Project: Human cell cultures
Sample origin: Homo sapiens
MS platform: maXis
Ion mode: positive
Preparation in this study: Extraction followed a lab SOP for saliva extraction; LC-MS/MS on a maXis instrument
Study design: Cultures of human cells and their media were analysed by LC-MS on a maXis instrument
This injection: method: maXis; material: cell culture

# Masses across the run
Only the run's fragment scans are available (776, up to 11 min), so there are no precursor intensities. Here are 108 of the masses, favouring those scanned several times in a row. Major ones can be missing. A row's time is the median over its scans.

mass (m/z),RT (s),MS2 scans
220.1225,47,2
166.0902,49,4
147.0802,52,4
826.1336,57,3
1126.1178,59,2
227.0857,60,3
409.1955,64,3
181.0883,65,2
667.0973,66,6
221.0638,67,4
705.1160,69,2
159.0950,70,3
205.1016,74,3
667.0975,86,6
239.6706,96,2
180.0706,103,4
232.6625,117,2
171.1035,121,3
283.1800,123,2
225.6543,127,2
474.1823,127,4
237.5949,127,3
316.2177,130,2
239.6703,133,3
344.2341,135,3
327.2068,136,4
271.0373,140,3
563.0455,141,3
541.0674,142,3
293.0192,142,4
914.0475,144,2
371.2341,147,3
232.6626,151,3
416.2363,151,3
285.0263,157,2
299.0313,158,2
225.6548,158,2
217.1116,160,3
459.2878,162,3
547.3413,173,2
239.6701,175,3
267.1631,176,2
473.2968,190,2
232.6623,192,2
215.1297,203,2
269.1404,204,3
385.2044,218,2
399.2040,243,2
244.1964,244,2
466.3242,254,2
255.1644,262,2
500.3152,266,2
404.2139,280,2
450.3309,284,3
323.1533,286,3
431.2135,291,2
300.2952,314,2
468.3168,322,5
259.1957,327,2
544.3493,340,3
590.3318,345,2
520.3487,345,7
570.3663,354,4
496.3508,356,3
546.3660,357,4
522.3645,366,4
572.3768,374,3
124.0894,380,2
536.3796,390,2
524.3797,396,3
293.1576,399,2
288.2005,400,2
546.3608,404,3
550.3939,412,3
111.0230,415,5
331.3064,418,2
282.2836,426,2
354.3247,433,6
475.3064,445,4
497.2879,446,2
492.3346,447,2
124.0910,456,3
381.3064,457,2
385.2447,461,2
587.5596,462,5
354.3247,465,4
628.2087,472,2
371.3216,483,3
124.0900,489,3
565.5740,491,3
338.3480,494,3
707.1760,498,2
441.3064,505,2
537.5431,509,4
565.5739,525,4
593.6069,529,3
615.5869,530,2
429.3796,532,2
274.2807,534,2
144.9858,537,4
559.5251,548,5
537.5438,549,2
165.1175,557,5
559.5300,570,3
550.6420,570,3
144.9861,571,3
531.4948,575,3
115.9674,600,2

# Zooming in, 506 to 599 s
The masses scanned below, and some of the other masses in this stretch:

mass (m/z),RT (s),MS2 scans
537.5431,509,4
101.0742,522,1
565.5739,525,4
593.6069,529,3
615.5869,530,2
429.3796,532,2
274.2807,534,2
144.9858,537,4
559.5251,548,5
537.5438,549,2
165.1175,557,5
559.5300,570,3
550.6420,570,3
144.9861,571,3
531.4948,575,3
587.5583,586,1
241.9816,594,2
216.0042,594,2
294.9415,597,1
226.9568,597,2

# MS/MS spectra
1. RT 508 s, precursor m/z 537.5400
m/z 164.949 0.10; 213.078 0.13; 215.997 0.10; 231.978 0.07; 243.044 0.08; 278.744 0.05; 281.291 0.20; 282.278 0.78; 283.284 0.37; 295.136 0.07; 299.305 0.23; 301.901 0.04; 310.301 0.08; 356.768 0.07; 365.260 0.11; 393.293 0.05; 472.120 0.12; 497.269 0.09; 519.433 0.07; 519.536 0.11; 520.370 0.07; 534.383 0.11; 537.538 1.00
Composition C34H69N2O2+; not identified further. A better scan would help confirm this.

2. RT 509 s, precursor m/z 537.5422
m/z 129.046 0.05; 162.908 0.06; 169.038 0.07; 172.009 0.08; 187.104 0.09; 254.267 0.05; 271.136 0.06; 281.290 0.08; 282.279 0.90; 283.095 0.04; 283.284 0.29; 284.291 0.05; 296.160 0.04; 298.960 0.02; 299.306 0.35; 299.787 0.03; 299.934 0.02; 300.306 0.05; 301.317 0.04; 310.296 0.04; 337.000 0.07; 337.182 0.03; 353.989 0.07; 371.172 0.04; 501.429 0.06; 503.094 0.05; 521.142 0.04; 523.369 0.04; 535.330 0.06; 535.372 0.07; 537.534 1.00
Tentatively N-[2-(hexadecanoylamino)ethyl]hexadecanamide, CCCCCCCCCCCCCCCC(=O)NCCNC(=O)CCCCCCCCCCCCCCC or a related isomer (C34H68N2O2, [M+H]+). Class: Fatty Acyls. A better scan would help confirm this.
Peak assignments:
- 282.279 = C18H36NO+
- 299.306 = C18H39N2O+
- 537.534 = C34H69N2O2+ precursor

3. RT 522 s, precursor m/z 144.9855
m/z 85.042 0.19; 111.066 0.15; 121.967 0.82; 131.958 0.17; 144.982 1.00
Ion formula probably C5H2N2NaS+. A better scan would help confirm this. Some main peaks are unassigned, so the spectrum may be mixed.

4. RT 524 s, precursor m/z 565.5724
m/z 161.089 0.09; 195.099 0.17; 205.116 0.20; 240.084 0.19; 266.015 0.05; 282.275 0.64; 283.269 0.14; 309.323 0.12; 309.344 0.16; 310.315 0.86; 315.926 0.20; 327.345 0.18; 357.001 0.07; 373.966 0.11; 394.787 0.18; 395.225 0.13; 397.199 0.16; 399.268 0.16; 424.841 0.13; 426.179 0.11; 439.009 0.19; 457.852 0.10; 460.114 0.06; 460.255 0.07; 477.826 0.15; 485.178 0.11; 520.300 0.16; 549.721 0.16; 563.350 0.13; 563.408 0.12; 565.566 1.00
Composition C36H73N2O2+; not identified further. A better scan would help confirm this. Some main peaks are unassigned, so the spectrum may be mixed.

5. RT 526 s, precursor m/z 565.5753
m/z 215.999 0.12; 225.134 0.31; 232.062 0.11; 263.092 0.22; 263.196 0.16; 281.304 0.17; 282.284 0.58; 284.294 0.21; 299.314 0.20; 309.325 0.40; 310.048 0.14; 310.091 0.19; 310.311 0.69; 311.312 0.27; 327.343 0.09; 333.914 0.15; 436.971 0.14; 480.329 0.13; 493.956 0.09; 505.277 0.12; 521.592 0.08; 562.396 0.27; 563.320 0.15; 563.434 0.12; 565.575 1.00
Composition C36H73N2O2+; not identified further. A better scan would help confirm this.

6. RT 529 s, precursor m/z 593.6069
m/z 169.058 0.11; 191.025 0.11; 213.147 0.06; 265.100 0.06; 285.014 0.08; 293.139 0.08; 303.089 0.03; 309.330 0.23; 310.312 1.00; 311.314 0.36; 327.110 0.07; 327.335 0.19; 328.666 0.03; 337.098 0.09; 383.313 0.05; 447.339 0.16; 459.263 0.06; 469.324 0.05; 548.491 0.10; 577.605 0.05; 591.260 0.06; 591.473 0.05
Ion formula probably C38H77N2O2+. A better scan would help confirm this.
Chance of each structure for C38H76N2O2 [M+H]+:
- CCCCCCCCCCCCCCCCCC(=O)NCCNC(=O)CCCCCCCCCCCCCCCCC 0.24
- CC(C)CCCCCCCCCCCCCCC(=O)NCCNC(=O)CCCCCCCCCCCCCCC(C)C 0.09
- not listed 0.67
Peak assignments:
- 309.330 = C20H41N2+
- 310.312 = C20H40NO+
- 327.335 = C20H43N2O+

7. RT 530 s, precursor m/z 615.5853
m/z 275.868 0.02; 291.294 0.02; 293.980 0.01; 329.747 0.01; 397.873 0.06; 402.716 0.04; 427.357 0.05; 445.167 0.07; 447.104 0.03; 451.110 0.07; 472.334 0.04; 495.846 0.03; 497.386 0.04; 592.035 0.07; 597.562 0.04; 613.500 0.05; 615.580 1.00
Ion formula probably C38H76N2NaO2+. Another ion of the same compound would help confirm this.

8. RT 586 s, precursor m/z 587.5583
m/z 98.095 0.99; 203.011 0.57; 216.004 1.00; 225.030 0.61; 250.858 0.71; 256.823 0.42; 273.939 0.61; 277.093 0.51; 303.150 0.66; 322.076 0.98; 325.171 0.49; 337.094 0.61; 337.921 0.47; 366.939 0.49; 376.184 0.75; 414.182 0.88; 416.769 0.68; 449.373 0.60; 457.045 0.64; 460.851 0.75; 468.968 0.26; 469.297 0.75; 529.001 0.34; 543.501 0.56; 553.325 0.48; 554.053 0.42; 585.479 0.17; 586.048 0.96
Composition C36H72N2NaO2+; not identified further. Another ion of the same compound would help confirm this. Some main peaks are unassigned, so the spectrum may be mixed.

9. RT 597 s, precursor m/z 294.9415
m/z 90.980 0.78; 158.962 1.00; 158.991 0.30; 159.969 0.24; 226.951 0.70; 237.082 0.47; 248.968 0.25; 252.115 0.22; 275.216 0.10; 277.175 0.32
Reads as salt cluster ion.

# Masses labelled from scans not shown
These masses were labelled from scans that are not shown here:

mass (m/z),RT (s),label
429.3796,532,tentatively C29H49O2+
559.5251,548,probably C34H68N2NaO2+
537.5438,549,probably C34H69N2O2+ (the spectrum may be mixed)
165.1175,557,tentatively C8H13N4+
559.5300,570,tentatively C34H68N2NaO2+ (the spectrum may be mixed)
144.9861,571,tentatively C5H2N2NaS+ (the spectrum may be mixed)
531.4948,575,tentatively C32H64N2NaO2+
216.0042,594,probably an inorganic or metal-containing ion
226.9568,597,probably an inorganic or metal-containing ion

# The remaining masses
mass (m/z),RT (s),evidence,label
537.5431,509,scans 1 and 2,"tentatively N-[2-(hexadecanoylamino)ethyl]hexadecanamide or an isomer, C34H68N2O2 [M+H]+, usually a lab contaminant"
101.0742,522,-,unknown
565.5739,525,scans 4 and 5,probably C36H73N2O2+ (the spectrum may be mixed)
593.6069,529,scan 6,tentatively C38H77N2O2+
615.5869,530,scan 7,tentatively C38H76N2NaO2+
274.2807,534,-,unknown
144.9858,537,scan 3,tentatively C5H2N2NaS+ (the spectrum may be mixed)
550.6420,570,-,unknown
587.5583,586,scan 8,probably C36H72N2NaO2+ (the spectrum may be mixed)
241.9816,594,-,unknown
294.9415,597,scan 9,probably a salt cluster ion